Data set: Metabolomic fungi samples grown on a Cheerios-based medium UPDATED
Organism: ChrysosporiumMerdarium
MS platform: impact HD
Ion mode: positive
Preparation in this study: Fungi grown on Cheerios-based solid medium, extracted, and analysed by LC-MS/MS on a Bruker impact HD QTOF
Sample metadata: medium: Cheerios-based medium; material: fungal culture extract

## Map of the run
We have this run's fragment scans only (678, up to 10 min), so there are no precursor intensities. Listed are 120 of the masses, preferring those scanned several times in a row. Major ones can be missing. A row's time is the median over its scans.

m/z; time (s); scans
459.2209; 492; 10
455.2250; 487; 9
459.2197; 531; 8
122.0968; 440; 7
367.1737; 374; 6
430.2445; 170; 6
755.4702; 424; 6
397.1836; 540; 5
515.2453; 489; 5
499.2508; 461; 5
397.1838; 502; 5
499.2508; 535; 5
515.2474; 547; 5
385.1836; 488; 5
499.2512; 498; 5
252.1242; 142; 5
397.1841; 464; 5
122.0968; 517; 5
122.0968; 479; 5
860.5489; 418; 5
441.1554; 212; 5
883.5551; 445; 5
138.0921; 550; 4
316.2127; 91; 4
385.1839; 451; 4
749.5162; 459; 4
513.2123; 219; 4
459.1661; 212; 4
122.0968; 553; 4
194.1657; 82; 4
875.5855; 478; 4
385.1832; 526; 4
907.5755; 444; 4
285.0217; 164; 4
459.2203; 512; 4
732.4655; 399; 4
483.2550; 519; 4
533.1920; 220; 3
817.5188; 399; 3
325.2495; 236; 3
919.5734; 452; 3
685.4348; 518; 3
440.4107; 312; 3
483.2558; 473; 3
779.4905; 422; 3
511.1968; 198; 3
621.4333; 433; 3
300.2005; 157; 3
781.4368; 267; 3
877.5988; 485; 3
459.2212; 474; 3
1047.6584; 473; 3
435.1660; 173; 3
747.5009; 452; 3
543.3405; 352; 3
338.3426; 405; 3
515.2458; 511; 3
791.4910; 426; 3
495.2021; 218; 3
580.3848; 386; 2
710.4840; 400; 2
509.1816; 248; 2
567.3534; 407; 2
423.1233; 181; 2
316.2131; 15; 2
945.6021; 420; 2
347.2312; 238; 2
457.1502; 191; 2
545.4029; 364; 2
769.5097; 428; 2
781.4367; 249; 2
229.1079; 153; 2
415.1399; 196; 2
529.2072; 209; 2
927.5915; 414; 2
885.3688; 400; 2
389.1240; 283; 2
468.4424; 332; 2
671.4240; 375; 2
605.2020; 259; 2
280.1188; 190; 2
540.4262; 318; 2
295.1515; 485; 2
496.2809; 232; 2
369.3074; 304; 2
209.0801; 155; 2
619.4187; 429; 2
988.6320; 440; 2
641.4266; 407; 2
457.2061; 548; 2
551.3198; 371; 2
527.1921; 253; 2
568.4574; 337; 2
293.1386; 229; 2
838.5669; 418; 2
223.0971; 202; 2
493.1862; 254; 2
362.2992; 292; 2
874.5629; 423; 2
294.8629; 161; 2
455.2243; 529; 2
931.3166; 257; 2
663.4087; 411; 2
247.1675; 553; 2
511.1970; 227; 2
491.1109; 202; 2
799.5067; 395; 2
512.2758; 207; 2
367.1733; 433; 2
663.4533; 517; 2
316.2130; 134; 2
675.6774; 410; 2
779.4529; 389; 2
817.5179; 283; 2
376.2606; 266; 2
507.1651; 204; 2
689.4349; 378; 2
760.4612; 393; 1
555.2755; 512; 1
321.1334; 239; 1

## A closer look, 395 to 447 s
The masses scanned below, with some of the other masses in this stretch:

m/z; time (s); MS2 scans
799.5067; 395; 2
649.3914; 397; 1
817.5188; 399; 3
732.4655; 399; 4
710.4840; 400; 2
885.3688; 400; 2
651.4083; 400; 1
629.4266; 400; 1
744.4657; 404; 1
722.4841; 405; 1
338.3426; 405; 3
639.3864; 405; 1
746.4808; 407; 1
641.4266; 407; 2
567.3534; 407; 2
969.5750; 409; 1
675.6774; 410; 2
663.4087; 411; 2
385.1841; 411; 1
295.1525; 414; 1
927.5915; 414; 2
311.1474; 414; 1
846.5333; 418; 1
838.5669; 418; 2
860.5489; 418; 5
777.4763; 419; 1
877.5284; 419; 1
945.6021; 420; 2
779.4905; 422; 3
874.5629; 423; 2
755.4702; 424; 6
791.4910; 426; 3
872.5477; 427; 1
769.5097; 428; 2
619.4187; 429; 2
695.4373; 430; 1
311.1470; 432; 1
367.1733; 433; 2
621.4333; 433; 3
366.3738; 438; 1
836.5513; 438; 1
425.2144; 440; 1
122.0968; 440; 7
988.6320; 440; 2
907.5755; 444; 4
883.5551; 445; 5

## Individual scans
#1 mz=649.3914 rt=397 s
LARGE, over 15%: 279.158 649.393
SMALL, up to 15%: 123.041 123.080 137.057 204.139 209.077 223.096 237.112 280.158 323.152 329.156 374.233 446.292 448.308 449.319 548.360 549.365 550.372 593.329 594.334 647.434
Neutral losses: C4H8 to 593.329. No confident formula. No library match.

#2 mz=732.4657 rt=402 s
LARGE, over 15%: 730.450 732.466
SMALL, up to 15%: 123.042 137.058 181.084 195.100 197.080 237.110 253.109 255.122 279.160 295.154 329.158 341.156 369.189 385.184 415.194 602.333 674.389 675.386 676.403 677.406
Neutral losses: C4H8 to 676.403. Tentative formulas, best first: C39H67NNaO10+ 0.11. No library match.

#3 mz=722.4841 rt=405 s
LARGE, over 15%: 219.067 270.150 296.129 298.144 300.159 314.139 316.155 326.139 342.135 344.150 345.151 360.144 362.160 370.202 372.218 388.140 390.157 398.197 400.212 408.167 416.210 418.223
Tentative formulas, best first: C40H68NO10+ 0.26. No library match.

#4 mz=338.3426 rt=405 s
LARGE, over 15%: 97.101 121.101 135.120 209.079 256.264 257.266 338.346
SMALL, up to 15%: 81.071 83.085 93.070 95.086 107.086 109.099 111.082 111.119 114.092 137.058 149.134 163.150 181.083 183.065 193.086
Likely formula C22H43NO ([M+H]+, ion C22H44NO+).
Candidates for C22H43NO [M+H]+, with the chance of each: N-cyclohexylhexadecanamide, CCCCCCCCCCCCCCCC(=O)NC1CCCCC1: 0.41; other: 0.59
Peak formulas, by exact mass: 81.071 C6H9+; 83.085 C6H11+; 93.070 C7H9+; 95.086 C7H11+; 97.101 C7H13+; 107.086 C8H11+; 111.082 C7H11O+; 114.092 C6H12NO+; 121.101 C9H13+; 149.134 C11H17+; 256.264 C16H34NO+ (loss of C6H10); 338.346 precursor

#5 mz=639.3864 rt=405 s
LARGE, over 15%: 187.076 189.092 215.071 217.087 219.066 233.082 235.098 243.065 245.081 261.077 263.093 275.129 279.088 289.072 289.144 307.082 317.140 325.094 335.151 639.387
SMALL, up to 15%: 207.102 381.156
Tentative composition C36H56NaO8+.
Peak formulas, by exact mass: 187.076 C12H11O2+; 189.092 C12H13O2+; 207.102 C12H15O3+; 215.071 C13H11O3+; 217.087 C13H13O3+; 219.066 C12H11O4+; 233.082 C13H13O4+; 235.098 C13H15O4+; 243.065 C14H11O4+; 245.081 C14H13O4+; 261.077 C14H13O5+; 263.093 C14H15O5+; 275.129 C16H19O4+; 279.088 C14H15O6+; 289.072 C15H13O6+; 307.082 C15H15O7+; 317.140 C18H21O5+; 325.094 C15H17O8+; 335.151 C18H23O6+; 381.156 C19H25O8+; 639.387 precursor

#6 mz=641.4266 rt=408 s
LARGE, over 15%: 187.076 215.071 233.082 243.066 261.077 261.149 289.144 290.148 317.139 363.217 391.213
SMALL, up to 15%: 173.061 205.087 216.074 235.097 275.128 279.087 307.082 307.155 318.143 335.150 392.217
Likely formula C35H60O10 ([M+H]+, ion C35H61O10+). This ion alone may not settle the call.
Peak formulas, by exact mass: 173.061 C11H9O2+; 187.076 C12H11O2+; 205.087 C12H13O3+; 215.071 C13H11O3+; 233.082 C13H13O4+; 235.097 C13H15O4+; 243.066 C14H11O4+; 261.077 C14H13O5+; 261.149 C16H21O3+; 275.128 C16H19O4+; 279.087 C14H15O6+; 289.144 C17H21O4+; 307.082 C15H15O7+; 307.155 C17H23O5+; 317.139 C18H21O5+; 335.150 C18H23O6+; 363.217 C21H31O5+

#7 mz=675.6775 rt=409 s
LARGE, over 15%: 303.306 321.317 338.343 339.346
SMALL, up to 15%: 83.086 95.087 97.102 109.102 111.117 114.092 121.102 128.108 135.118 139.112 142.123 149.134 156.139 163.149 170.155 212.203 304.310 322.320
The ion is C44H87N2O2+.
Peak formulas, by exact mass: 97.102 C7H13+; 111.117 C8H15+; 114.092 C6H12NO+; 128.108 C7H14NO+; 135.118 C10H15+; 149.134 C11H17+; 303.306 C22H39+; 321.317 C22H41O+; 338.343 C22H44NO+

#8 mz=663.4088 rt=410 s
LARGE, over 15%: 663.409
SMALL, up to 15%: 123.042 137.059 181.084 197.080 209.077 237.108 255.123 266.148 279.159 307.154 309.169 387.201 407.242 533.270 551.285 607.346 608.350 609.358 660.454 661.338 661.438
Elutes with scan 6, and together they fit one molecule, C35H60O10, as [M+H]+ there and [M+Na]+ here. So this ion is probably C35H60NaO10+.
Peak formulas, by exact mass: 181.084 C8H14NaO3+; 197.080 C8H14NaO4+; 255.123 C13H19O5+; 551.285 C27H44NaO10+; 607.346 C31H52NaO10+ (loss of C4H8); 663.409 precursor

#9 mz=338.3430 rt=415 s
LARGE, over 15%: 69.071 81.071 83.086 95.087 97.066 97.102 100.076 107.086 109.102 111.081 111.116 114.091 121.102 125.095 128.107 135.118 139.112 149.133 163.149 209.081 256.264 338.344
C22H43NO, [M+H]+: FA 22:1 amide or an isomer (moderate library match).
Peak formulas, by exact mass: 69.071 C5H9+; 83.086 C6H11+; 95.087 C7H11+; 97.066 C6H9O+; 97.102 C7H13+; 100.076 C5H10NO+; 107.086 C8H11+; 109.102 C8H13+; 111.081 C7H11O+; 114.091 C6H12NO+; 121.102 C9H13+; 125.095 C8H13O+; 128.107 C7H14NO+; 135.118 C10H15+; 139.112 C9H15O+; 149.133 C11H17+; 163.149 C12H19+; 338.344 precursor

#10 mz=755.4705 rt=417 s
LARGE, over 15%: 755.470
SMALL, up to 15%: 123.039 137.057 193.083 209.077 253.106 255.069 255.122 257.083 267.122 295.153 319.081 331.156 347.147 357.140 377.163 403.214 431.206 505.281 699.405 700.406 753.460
Neutral losses: C4H8 to 699.405. No confident formula. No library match.

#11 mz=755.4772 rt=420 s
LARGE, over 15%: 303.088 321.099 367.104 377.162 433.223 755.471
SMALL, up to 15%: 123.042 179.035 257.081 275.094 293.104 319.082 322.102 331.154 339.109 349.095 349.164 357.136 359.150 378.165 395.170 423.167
Tentative formulas, best first: C44H67O10+ 0.12. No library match.

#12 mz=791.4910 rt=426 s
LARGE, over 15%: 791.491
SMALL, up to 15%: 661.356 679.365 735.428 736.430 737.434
Tentative composition C42H72NaO12+. This scan alone may not settle the call.
Peak formulas, by exact mass: 661.356 C34H54NaO11+; 679.365 C34H56NaO12+; 735.428 C38H64NaO12+ (loss of C4H8); 791.491 precursor

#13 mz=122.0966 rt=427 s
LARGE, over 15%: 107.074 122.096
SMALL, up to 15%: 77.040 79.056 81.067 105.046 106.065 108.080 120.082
Likely formula C8H11N ([M+H]+, ion C8H12N+).
Candidates for C8H11N [M+H]+, with the chance of each: 2,4,6-Trimethylpyridine, Cc1cc(C)nc(C)c1: 0.38; 2,3,6-trimethylpyridine, Cc1ccc(C)c(C)n1: 0.04; other: 0.58
Peak formulas, by exact mass: 79.056 C6H7+ (loss of C2H5N); 106.065 C7H8N+ (loss of CH4); 107.074 C7H9N+•; 122.096 precursor

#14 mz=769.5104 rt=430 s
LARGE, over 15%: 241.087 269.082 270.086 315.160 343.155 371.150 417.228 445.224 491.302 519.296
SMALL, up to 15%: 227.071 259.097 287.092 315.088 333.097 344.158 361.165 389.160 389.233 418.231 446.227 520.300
Tentative composition C42H73O12+. This ion alone may not settle the call.
Peak formulas, by exact mass: 227.071 C14H11O3+; 241.087 C15H13O3+; 259.097 C15H15O4+; 269.082 C16H13O4+; 287.092 C16H15O5+; 315.088 C17H15O6+; 315.160 C19H23O4+; 333.097 C17H17O7+; 343.155 C20H23O5+; 361.165 C20H25O6+; 371.150 C21H23O6+; 389.160 C21H25O7+; 389.233 C23H33O5+; 417.228 C24H33O6+; 491.302 C28H43O7+

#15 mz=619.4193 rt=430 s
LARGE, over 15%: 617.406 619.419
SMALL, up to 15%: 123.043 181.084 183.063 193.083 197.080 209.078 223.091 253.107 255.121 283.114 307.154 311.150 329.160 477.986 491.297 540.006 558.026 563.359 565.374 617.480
Neutral losses: C4H8 to 563.359. Tentative formulas, best first: C34H60NaO8+ 0.17. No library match.

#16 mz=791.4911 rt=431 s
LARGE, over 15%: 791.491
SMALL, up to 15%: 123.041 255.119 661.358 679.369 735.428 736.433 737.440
Tentative composition C42H72NaO12+. This scan alone may not settle the call.
Peak formulas, by exact mass: 255.119 C11H20NaO5+; 661.358 C34H54NaO11+; 679.369 C34H56NaO12+; 735.428 C38H64NaO12+ (loss of C4H8); 791.491 precursor

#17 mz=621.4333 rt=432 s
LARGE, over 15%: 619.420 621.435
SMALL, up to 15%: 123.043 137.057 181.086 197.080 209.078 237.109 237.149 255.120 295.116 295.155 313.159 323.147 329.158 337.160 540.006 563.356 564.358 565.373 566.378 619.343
Neutral losses: C4H8 to 565.373. Tentative formulas, best first: C34H62NaO8+ 0.14. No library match.

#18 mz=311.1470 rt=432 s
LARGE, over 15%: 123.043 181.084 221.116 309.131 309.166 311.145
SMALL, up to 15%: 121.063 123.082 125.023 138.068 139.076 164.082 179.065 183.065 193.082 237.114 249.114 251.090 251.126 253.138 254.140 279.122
Tentative composition C14H24NaO6+.
Peak formulas, by exact mass: 121.063 C6H10NaO+; 123.082 C8H11O+; 125.023 C6H5O3+; 139.076 C8H11O2+; 181.084 C8H14NaO3+; 221.116 C11H18NaO3+ (loss of C3H6O3); 237.114 C13H17O4+; 251.090 C11H16NaO5+ (loss of C3H8O); 251.126 C12H20NaO4+ (loss of C2H4O2); 279.122 C13H20NaO5+ (loss of CH4O); 311.145 precursor

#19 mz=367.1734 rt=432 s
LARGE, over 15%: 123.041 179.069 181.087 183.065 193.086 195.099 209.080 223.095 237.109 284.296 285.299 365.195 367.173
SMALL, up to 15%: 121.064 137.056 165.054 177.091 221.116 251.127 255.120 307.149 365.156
Tentative composition C17H28NaO7+. The call may need more than this one scan.
Peak formulas, by exact mass: 121.064 C8H9O+; 165.054 C7H10NaO3+; 177.091 C11H13O2+; 179.069 C8H12NaO3+; 181.087 C10H13O3+; 183.065 C9H11O4+; 193.086 C11H13O3+; 195.099 C9H16NaO3+; 221.116 C11H18NaO3+; 223.095 C10H16NaO4+; 237.109 C11H18NaO4+; 255.120 C11H20NaO5+; 367.173 precursor

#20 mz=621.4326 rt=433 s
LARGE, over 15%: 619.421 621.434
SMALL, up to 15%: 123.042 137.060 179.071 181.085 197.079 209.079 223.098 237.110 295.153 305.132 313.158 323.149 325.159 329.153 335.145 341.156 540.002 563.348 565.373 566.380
Neutral losses: C4H8 to 565.373. Tentative formulas, best first: C34H62NaO8+ 0.11. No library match.

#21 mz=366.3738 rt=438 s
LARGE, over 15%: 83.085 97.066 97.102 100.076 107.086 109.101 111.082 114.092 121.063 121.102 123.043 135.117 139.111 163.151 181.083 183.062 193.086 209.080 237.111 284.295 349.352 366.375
Probably FA 24:1 amide, C24H47NO, as [M+H]+.

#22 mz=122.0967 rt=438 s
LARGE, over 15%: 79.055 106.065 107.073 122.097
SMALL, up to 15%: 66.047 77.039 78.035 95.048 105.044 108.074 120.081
Likely formula C8H11N ([M+H]+, ion C8H12N+). Likely class: Pyridines and derivatives.
Candidates for C8H11N [M+H]+, with the chance of each: 2,4,6-Trimethylpyridine, Cc1cc(C)nc(C)c1: 0.38; 2,3,6-trimethylpyridine, Cc1ccc(C)c(C)n1: 0.04; other: 0.58
Peak formulas, by exact mass: 77.039 C6H5+ (loss of C2H7N); 78.035 C5H4N+ (loss of C3H8); 79.055 C6H7+ (loss of C2H5N); 106.065 C7H8N+ (loss of CH4); 107.073 C7H9N+•; 122.097 precursor

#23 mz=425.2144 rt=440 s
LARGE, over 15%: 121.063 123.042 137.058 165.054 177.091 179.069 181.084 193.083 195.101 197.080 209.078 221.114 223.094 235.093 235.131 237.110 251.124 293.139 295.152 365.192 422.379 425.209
Likely formula C20H34O8 ([M+Na]+, ion C20H34NaO8+).
Peak formulas, by exact mass: 121.063 C6H10NaO+; 165.054 C7H10NaO3+; 177.091 C11H13O2+; 179.069 C8H12NaO3+; 181.084 C8H14NaO3+; 193.083 C9H14NaO3+; 195.101 C9H16NaO3+; 197.080 C8H14NaO4+; 221.114 C11H18NaO3+; 223.094 C10H16NaO4+; 235.093 C11H16NaO4+; 235.131 C12H20NaO3+; 237.110 C11H18NaO4+; 251.124 C12H20NaO4+; 293.139 C14H22NaO5+; 295.152 C14H24NaO5+; 365.192 C18H30NaO6+ (loss of C2H4O2)

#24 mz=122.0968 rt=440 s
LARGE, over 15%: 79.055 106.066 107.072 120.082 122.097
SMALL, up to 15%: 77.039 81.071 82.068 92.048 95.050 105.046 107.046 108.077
Likely formula C8H11N ([M+H]+, ion C8H12N+). Likely class: Pyridines and derivatives.
Candidates for C8H11N [M+H]+, with the chance of each: 2,4,6-Trimethylpyridine, Cc1cc(C)nc(C)c1: 0.38; 2,3,6-trimethylpyridine, Cc1ccc(C)c(C)n1: 0.04; other: 0.58
Peak formulas, by exact mass: 77.039 C6H5+ (loss of C2H7N); 79.055 C6H7+ (loss of C2H5N); 81.071 C6H9+ (loss of C2H3N); 106.066 C7H8N+ (loss of CH4); 122.097 precursor

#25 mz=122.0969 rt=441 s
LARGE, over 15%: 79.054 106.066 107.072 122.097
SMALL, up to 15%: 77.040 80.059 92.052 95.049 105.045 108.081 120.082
Likely formula C8H11N ([M+H]+, ion C8H12N+). Likely class: Pyridines and derivatives.
Candidates for C8H11N [M+H]+, with the chance of each: 2,4,6-Trimethylpyridine, Cc1cc(C)nc(C)c1: 0.38; 2,3,6-trimethylpyridine, Cc1ccc(C)c(C)n1: 0.04; other: 0.58
Peak formulas, by exact mass: 79.054 C6H7+ (loss of C2H5N); 106.066 C7H8N+ (loss of CH4); 108.081 C7H10N+ (loss of CH2); 122.097 precursor

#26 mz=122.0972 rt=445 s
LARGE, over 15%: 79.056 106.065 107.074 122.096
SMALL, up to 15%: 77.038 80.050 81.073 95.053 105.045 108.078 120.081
Likely formula C8H11N ([M+H]+, ion C8H12N+).

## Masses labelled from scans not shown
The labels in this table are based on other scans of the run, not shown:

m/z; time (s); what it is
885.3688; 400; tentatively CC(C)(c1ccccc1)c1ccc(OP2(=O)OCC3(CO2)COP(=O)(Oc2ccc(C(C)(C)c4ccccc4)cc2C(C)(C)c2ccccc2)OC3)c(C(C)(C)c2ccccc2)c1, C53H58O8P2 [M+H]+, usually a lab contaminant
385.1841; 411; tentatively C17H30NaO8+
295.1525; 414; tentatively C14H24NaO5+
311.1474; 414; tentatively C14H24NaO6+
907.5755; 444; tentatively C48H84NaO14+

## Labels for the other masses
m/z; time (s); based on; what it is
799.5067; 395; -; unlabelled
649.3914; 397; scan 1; unlabelled
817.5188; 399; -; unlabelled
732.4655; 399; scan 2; unlabelled
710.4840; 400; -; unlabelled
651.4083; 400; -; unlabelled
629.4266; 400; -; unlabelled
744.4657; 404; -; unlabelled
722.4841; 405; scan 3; unlabelled
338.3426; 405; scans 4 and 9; tentatively FA 22:1 amide or an isomer, C22H43NO [M+H]+, usually a lab contaminant
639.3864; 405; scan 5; tentatively C36H56NaO8+
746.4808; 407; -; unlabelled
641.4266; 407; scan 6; probably C35H60O10 [M+H]+
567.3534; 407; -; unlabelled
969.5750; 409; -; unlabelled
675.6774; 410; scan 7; C44H87N2O2+
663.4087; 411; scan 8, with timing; probably [M+Na]+ of the molecule that gives 641.4266 (C35H60O10)
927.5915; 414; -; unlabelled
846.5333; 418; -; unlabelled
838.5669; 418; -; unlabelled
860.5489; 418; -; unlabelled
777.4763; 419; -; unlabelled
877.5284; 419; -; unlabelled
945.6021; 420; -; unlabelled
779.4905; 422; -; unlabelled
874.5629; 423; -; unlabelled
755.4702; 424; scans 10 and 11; unlabelled
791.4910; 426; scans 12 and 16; tentatively C42H72NaO12+
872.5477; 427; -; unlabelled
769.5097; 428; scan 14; tentatively C42H73O12+
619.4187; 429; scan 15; unlabelled
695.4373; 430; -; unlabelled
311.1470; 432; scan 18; tentatively C14H24NaO6+
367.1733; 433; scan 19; tentatively C17H28NaO7+
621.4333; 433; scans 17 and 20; unlabelled
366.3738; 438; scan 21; likely FA 24:1 amide, C24H47NO [M+H]+, usually a lab contaminant
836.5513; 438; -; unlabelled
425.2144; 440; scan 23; probably C20H34O8 [M+Na]+
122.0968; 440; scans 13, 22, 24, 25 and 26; probably C8H11N [M+H]+
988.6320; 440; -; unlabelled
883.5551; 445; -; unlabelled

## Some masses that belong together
- At 407 s, 2 masses probably come from one molecule, C35H60O10: 641.4266 [M+H]+ and 663.4087 [M+Na]+.